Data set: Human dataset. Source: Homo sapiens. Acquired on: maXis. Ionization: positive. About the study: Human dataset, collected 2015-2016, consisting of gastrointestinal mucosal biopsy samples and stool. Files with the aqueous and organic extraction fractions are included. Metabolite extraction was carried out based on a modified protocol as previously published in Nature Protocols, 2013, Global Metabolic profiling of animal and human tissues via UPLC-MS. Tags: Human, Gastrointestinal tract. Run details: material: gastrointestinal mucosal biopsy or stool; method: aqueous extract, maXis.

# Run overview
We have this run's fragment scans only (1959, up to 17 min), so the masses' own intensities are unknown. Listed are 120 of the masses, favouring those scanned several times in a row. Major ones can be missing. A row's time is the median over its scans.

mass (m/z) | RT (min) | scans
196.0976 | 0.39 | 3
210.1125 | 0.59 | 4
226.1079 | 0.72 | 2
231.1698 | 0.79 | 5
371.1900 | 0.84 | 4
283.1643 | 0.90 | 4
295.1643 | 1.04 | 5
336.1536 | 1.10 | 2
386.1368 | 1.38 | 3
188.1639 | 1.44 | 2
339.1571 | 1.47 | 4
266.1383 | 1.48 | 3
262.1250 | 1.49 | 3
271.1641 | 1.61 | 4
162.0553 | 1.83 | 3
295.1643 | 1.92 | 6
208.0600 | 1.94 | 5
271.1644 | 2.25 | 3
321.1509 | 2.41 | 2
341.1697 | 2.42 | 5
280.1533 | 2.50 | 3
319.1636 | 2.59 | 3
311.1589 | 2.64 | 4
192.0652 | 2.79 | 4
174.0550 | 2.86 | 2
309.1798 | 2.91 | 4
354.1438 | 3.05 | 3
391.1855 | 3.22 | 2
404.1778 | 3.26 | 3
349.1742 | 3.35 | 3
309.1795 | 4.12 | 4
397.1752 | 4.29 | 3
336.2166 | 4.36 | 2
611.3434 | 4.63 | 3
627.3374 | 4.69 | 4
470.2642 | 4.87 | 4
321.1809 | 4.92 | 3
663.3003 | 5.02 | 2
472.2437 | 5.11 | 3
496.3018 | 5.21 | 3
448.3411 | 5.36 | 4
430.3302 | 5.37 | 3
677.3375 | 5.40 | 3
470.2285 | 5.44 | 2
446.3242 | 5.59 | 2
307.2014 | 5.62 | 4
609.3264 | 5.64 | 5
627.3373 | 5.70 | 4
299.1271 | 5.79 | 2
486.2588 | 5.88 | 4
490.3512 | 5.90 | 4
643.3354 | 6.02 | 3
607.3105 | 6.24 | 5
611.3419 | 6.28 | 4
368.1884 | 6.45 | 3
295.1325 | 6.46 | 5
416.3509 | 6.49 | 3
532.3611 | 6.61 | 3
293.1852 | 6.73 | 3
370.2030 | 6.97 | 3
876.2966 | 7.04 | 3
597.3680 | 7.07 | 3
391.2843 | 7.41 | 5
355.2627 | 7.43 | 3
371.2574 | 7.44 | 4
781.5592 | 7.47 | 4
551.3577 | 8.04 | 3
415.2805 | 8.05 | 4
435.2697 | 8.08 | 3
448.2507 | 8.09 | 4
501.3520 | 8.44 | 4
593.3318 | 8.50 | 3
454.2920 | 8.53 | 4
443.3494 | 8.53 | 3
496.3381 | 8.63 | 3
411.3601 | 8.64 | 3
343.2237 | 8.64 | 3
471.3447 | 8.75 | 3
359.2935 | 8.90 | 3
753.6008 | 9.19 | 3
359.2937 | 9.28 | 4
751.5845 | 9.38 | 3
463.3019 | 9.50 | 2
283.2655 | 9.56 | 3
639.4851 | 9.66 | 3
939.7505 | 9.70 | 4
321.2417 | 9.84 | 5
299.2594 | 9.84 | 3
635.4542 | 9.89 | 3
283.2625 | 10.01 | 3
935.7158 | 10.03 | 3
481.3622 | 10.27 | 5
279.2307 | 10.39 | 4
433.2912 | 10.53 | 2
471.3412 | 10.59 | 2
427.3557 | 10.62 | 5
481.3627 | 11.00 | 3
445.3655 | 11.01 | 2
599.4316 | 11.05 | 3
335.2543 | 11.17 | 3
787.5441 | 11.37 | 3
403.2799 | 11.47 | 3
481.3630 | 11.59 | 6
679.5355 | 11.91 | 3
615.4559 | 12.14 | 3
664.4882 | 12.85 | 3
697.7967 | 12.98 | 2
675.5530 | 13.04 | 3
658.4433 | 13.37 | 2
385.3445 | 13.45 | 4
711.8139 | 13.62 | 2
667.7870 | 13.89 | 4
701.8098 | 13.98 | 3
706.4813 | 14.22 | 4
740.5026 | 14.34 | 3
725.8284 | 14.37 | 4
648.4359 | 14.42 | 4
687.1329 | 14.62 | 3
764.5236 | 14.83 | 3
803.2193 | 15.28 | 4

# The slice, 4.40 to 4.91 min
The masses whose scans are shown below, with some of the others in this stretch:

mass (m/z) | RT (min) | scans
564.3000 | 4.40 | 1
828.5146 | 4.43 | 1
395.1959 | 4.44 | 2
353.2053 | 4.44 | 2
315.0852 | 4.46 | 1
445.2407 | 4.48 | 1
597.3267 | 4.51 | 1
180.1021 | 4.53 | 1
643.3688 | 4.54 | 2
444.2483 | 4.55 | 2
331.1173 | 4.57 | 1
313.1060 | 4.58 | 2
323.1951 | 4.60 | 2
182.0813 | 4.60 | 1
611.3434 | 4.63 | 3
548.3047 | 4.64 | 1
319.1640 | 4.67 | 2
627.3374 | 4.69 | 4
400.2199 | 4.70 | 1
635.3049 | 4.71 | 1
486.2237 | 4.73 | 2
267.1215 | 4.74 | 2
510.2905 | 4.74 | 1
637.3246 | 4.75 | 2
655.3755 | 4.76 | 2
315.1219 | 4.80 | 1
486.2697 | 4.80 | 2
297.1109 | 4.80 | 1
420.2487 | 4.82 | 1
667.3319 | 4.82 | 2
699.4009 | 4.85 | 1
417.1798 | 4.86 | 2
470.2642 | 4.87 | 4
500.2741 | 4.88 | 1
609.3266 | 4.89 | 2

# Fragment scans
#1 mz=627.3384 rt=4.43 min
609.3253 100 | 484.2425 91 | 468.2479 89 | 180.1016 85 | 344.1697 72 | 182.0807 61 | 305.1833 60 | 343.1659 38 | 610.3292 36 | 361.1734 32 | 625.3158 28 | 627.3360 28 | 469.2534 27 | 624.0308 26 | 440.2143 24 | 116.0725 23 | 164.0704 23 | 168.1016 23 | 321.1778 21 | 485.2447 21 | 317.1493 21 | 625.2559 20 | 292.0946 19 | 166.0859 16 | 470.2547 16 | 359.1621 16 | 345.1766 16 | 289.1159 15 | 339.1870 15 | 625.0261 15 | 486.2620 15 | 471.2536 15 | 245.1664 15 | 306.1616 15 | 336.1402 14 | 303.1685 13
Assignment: Tentative composition C33H47N4O8+.
Assigned peaks:
- 164.0704 C9H10NO2+
- 166.0859 C9H12NO2+
- 168.1016 C9H14NO2+
- 180.1016 C10H14NO2+
- 182.0807 C9H12NO3+
- 289.1159 C12H19NO7+•
- 303.1685 C17H23N2O3+
- 306.1616 C21H22O2+•
- 317.1493 C17H21N2O4+
- 336.1402 C12H22N3O8+
- 343.1659 C19H23N2O4+
- 344.1697 C16H26NO7+
- 345.1766 C14H25N4O6+
- 440.2143 C21H32N2O8+•
- 468.2479 C26H34N3O5+
- 471.2536 C31H35O4+
- 484.2425 C26H34N3O6+
- 609.3253 C33H45N4O7+
- 627.3360 C33H47N4O8+ precursor

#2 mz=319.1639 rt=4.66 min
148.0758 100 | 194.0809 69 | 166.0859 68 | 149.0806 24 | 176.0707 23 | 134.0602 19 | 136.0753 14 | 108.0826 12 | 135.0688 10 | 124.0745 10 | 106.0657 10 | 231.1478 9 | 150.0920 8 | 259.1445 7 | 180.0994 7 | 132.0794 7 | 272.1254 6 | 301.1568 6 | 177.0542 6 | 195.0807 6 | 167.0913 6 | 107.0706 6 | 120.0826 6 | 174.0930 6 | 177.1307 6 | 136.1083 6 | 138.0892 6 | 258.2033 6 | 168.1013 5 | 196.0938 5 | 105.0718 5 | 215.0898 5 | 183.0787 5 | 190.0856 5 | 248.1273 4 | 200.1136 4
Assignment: C17H23N2O4+; most likely C17H22N2O4 as [M+H]+. No structure assigned.
Assigned peaks:
- 106.0657 C7H8N+
- 107.0706 C4H11O3+
- 134.0602 C8H8NO+
- 136.0753 C8H10NO+
- 148.0758 C9H10NO+
- 150.0920 C9H12NO+
- 166.0859 C9H12NO2+
- 168.1013 C9H14NO2+
- 176.0707 C10H10NO2+
- 177.0542 C10H9O3+
- 190.0856 C11H12NO2+
- 194.0809 C10H12NO3+
- 195.0807 C14H11O+
- 231.1478 C14H19N2O+
- 248.1273 C14H18NO3+
- 259.1445 C15H19N2O2+

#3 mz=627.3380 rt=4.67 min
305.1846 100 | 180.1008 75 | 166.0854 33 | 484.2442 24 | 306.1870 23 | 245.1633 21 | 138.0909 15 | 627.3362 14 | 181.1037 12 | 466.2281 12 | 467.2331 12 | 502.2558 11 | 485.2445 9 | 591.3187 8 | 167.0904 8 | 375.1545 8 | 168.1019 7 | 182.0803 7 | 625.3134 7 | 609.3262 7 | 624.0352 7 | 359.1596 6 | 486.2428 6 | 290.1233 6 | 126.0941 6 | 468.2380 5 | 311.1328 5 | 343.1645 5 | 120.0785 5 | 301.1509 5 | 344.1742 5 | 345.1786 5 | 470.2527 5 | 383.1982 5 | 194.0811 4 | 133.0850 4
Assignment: C33H47N4O8+; most likely C33H46N4O8 as [M+H]+. No structure assigned. Class: Tetrapyrroles and derivatives.
Assigned peaks:
- 138.0909 C8H12NO+
- 166.0854 C9H12NO2+
- 168.1019 C9H14NO2+
- 180.1008 C10H14NO2+
- 182.0803 C9H12NO3+
- 194.0811 C10H12NO3+
- 245.1633 C15H21N2O+
- 290.1233 C12H20NO7+
- 301.1509 C12H21N4O5+
- 305.1846 C17H25N2O3+
- 343.1645 C19H23N2O4+
- 344.1742 C22H22N3O+
- 359.1596 C19H23N2O5+
- 375.1545 C19H23N2O6+
- 383.1982 C22H27N2O4+
- 466.2281 C23H34N2O8+•
- 467.2331 C30H31N2O3+
- 470.2527 C27H36NO6+
- 484.2442 C26H34N3O6+
- 485.2445 C30H33N2O4+
- 591.3187 C33H43N4O6+
- 609.3262 C33H45N4O7+
- 627.3362 C33H47N4O8+ precursor

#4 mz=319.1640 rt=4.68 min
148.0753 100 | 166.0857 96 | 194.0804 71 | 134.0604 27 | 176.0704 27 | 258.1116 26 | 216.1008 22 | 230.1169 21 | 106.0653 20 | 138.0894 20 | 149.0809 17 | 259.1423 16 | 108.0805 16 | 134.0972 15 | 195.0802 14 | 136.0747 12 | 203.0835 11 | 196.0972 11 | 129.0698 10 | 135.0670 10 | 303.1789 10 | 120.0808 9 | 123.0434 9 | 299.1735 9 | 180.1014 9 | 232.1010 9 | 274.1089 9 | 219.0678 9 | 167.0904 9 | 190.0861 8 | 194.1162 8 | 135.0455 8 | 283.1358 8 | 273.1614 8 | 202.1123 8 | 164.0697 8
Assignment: C17H23N2O4+; most likely C17H22N2O4 as [M+H]+. No structure assigned.
Assigned peaks:
- 106.0653 C7H8N+
- 108.0805 C7H10N+
- 120.0808 C8H10N+
- 123.0434 C7H7O2+
- 129.0698 C10H9+
- 134.0604 C8H8NO+
- 134.0972 C9H12N+
- 136.0747 C8H10NO+
- 148.0753 C9H10NO+
- 164.0697 C9H10NO2+
- 166.0857 C9H12NO2+
- 176.0704 C10H10NO2+
- 180.1014 C10H14NO2+
- 190.0861 C11H12NO2+
- 194.0804 C10H12NO3+
- 194.1162 C11H16NO2+
- 195.0802 C14H11O+
- 196.0972 C10H14NO3+
- 216.1008 C13H14NO2+
- 230.1169 C14H16NO2+
- 258.1116 C15H16NO3+
- 259.1423 C15H19N2O2+

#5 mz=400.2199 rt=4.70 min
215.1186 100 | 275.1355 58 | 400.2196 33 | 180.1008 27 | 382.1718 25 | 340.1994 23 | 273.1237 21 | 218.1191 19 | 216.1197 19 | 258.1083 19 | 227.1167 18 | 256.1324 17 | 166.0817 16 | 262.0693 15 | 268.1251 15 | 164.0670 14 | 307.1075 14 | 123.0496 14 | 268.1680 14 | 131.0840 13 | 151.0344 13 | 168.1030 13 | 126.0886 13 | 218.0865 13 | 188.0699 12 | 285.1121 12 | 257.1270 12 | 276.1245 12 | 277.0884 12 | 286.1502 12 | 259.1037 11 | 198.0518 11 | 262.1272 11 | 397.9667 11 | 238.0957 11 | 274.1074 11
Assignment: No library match. No confident formula. Mass differences fit C2H4O2 to 340.1994.

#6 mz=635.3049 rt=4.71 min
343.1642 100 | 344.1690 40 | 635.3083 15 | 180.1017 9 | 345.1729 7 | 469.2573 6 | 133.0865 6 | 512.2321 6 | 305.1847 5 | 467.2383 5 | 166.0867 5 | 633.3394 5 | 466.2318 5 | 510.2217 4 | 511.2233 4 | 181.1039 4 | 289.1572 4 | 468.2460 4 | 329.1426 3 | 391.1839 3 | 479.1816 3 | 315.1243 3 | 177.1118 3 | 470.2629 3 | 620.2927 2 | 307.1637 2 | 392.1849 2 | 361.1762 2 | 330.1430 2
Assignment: Tentative composition C34H43N4O8+. This spectrum alone may not be enough to confirm it.
Assigned peaks:
- 166.0867 C9H12NO2+
- 180.1017 C10H14NO2+
- 305.1847 C17H25N2O3+
- 343.1642 C19H23N2O4+
- 466.2318 C26H32N3O5+
- 467.2383 C23H35N2O8+
- 510.2217 C27H32N3O7+
- 511.2233 C31H31N2O5+
- 635.3083 C34H43N4O8+ precursor

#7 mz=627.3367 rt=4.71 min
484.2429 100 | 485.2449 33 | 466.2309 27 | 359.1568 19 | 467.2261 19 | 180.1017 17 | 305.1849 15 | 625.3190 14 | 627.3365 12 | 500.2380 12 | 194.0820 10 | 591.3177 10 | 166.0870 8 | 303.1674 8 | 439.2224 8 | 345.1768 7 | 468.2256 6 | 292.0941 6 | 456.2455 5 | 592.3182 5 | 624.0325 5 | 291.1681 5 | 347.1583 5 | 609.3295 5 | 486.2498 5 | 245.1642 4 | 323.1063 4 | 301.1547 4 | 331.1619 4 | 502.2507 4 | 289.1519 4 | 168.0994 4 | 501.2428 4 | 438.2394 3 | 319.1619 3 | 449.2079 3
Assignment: C33H47N4O8+; most likely C33H46N4O8 as [M+H]+. No structure assigned. Class: Tetrapyrroles and derivatives.
Assigned peaks:
- 166.0870 C9H12NO2+
- 180.1017 C10H14NO2+
- 194.0820 C10H12NO3+
- 245.1642 C15H21N2O+
- 305.1849 C17H25N2O3+
- 345.1768 C14H25N4O6+
- 347.1583 C18H23N2O5+
- 359.1568 C14H23N4O7+
- 439.2224 C25H31N2O5+
- 484.2429 C26H34N3O6+
- 500.2380 C26H34N3O7+
- 591.3177 C33H43N4O6+
- 609.3295 C33H45N4O7+
- 627.3365 C33H47N4O8+ precursor

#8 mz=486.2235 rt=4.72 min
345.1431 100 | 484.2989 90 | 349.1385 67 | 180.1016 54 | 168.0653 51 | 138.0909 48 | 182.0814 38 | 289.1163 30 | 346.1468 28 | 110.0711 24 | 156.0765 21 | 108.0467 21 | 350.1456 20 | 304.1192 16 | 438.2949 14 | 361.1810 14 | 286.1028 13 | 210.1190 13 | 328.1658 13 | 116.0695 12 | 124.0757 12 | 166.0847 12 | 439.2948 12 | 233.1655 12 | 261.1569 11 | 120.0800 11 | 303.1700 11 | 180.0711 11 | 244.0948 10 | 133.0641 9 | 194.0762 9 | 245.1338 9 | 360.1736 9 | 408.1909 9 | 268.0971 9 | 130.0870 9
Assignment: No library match. No confident formula. Low-mass fragments fit 130.0870 C6H12NO2+, 124.0757 C7H10NO+, 120.0800 C8H10N+, 110.0711 C5H8N3+. Possible markers: 110.0711 (histidine immonium).

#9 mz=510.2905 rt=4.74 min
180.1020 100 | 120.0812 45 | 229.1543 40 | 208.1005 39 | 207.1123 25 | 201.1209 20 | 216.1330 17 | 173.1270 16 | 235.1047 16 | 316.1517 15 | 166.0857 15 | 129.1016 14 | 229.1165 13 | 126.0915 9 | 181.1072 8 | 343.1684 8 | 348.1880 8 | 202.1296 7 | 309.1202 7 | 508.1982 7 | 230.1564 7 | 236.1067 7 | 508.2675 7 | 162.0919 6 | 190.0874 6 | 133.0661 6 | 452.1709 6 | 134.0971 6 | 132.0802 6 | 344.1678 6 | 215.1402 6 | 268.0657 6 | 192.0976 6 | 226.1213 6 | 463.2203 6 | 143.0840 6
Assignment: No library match. No confident formula. Low-mass fragments fit 134.0971 C9H12N+, 132.0802 C9H10N+, 126.0915 C7H12NO+, 120.0812 C8H10N+. Possible markers: 120.0812 (phenylalanine immonium).

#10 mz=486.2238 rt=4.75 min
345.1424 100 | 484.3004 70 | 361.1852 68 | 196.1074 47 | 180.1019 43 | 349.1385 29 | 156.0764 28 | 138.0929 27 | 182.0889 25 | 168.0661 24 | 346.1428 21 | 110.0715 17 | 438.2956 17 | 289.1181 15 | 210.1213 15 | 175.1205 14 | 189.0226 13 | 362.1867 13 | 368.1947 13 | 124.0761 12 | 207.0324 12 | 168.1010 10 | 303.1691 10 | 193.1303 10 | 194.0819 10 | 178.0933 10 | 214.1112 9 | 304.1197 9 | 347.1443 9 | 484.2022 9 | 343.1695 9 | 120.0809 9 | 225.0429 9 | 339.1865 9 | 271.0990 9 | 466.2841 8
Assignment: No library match. No confident formula. Low-mass fragments fit 168.0661 C8H10NO3+, 156.0764 C6H10N3O2+, 124.0761 C7H10NO+, 120.0809 C8H10N+.

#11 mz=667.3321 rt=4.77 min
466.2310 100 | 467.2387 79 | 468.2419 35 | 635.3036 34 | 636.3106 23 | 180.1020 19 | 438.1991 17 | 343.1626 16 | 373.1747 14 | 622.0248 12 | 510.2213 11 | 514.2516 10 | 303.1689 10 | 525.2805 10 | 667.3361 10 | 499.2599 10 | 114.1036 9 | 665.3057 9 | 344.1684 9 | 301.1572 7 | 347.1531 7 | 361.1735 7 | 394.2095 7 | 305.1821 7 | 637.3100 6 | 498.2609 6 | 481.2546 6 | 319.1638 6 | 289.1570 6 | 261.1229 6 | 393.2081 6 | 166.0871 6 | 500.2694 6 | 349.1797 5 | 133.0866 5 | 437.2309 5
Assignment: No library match. No confident formula. Low-mass fragments fit 166.0871 C9H12NO2+, 133.0866 C6H13O3+.

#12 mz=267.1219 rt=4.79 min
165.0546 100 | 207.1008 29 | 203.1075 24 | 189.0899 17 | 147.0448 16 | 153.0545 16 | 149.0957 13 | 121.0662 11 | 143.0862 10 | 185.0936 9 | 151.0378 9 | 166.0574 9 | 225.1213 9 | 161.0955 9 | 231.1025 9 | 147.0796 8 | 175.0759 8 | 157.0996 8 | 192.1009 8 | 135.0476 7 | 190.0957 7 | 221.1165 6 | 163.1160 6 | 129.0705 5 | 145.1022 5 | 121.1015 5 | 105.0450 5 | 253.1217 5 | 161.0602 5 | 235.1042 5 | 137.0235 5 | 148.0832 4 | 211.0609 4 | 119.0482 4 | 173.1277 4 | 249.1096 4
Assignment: Composition C14H19O5+; not identified further.
Assigned peaks:
- 119.0482 C8H7O+
- 121.1015 C9H13+
- 129.0705 C10H9+
- 137.0235 C7H5O3+
- 143.0862 C11H11+
- 147.0448 C9H7O2+
- 147.0796 C10H11O+
- 149.0957 C10H13O+
- 153.0545 C8H9O3+
- 161.0602 C10H9O2+
- 161.0955 C11H13O+
- 165.0546 C9H9O3+
- 175.0759 C11H11O2+
- 189.0899 C12H13O2+
- 203.1075 C13H15O2+
- 207.1008 C12H15O3+
- 211.0609 C10H11O5+
- 221.1165 C13H17O3+
- 231.1025 C14H15O3+

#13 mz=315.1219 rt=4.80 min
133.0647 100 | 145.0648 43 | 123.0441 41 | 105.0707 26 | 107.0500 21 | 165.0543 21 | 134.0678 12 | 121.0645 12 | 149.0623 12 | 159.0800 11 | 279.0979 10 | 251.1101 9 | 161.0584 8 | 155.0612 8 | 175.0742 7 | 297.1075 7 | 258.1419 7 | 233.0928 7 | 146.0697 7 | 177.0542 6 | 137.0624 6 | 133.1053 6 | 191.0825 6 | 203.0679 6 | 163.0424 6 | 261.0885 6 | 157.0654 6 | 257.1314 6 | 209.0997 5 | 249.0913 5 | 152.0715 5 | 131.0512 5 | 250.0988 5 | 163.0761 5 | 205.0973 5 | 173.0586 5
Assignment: C18H19O5+; most likely C18H18O5 as [M+H]+. No structure assigned. Class: Furanoid lignans.
Assigned peaks:
- 105.0707 C8H9+
- 107.0500 C7H7O+
- 121.0645 C8H9O+
- 123.0441 C7H7O2+
- 133.0647 C9H9O+
- 145.0648 C10H9O+
- 157.0654 C11H9O+
- 159.0800 C11H11O+
- 163.0761 C10H11O2+
- 165.0543 C9H9O3+
- 173.0586 C11H9O2+
- 175.0742 C11H11O2+
- 177.0542 C10H9O3+
- 249.0913 C17H13O2+
Ranked candidates for C18H18O5 [M+H]+:
- 5-Hydroxyenterolactone, O=C1OCC(Cc2cccc(O)c2)C1Cc1cc(O)cc(O)c1 (0.21)
- 4'-Hydroxyenterolactone, O=C1OCC(Cc2ccc(O)c(O)c2)C1Cc1cccc(O)c1 (0.10)
- 4-Hydroxyenterolactone, O=C1OCC(Cc2cccc(O)c2)C1Cc1ccc(O)c(O)c1 (0.08)
- 2-Hydroxyenterolactone, O=C1OCC(Cc2cccc(O)c2)C1Cc1cccc(O)c1O (0.04)
- 6-Hydroxyenterolactone, O=C1OCC(Cc2cccc(O)c2)C1Cc1cc(O)ccc1O (0.04)
- not listed (0.53)

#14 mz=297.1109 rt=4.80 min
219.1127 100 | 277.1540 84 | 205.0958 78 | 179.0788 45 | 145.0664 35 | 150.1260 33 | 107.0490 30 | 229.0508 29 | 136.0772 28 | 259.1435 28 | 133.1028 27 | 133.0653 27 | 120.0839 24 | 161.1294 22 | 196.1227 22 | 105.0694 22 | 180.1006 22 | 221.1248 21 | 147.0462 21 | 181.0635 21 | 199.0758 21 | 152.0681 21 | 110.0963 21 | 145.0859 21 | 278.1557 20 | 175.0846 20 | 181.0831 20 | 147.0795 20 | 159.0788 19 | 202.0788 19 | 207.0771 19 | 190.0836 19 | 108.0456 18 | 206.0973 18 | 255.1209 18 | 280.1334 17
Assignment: Tentative composition C18H17O4+. Much of the strong signal is not assigned to this ion.

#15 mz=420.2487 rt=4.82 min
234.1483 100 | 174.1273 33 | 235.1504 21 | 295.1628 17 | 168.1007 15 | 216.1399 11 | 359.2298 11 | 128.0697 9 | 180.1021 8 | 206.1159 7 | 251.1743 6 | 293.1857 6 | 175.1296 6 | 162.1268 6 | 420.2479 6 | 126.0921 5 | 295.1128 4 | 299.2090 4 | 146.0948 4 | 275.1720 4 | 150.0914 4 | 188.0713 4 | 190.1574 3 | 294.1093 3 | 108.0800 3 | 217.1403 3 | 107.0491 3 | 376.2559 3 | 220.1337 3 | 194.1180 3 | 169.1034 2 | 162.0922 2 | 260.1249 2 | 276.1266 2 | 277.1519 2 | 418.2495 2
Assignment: Tentative composition C22H34N3O5+.
Assigned peaks:
- 126.0921 C7H12NO+
- 128.0697 C6H10NO2+
- 162.1268 C11H16N+
- 174.1273 C12H16N+
- 180.1021 C10H14NO2+
- 234.1483 C14H20NO2+
- 251.1743 C14H23N2O2+
- 293.1857 C16H25N2O3+
- 420.2479 C22H34N3O5+ precursor

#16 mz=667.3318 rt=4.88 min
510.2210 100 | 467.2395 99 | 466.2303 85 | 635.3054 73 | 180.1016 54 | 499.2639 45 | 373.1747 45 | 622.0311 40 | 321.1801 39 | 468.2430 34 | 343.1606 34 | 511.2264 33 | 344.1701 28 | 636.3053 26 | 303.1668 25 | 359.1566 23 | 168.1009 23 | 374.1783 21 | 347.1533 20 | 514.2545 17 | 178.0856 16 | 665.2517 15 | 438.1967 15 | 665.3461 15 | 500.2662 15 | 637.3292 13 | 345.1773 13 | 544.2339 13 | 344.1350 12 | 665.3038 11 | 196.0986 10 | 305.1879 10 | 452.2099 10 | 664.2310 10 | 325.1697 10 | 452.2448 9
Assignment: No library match. No confident formula. Mass differences fit CH4O to 635.3054.

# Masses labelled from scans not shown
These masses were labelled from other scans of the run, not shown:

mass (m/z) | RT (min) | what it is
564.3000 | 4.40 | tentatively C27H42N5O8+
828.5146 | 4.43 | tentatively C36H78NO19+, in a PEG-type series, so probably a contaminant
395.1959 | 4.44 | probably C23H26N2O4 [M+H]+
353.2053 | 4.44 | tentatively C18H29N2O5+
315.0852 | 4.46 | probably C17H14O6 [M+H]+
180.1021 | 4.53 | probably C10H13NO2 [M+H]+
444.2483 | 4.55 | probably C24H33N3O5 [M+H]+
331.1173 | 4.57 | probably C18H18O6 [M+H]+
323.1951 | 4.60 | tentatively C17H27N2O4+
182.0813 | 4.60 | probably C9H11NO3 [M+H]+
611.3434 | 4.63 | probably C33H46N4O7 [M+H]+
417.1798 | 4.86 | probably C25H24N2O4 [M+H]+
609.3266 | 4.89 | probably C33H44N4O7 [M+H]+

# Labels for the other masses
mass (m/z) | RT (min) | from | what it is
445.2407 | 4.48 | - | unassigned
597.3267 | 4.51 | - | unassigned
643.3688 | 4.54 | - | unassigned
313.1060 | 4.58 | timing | probably [M+H-H2O]+ of the molecule that gives 331.1173 (C18H18O6)
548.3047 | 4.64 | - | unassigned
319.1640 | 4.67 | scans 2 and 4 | probably C17H22N2O4 [M+H]+
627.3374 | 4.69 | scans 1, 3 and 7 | probably C33H46N4O8 [M+H]+
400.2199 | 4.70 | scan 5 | unassigned
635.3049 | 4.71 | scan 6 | tentatively C34H43N4O8+
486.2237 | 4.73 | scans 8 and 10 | unassigned
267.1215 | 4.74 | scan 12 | C14H19O5+
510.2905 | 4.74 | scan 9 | unassigned
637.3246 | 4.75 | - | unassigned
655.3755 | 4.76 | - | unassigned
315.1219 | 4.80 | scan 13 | probably C18H18O5 [M+H]+
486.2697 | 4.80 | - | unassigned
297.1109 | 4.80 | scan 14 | tentatively C18H17O4+ (the spectrum may be mixed)
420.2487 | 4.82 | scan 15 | tentatively C22H34N3O5+
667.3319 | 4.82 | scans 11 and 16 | unassigned
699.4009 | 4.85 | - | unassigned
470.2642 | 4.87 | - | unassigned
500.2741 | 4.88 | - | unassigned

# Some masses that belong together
- At 4.57 min, 2 masses probably come from one molecule, C18H18O6: 331.1173 [M+H]+ and 313.1060 [M+H-H2O]+.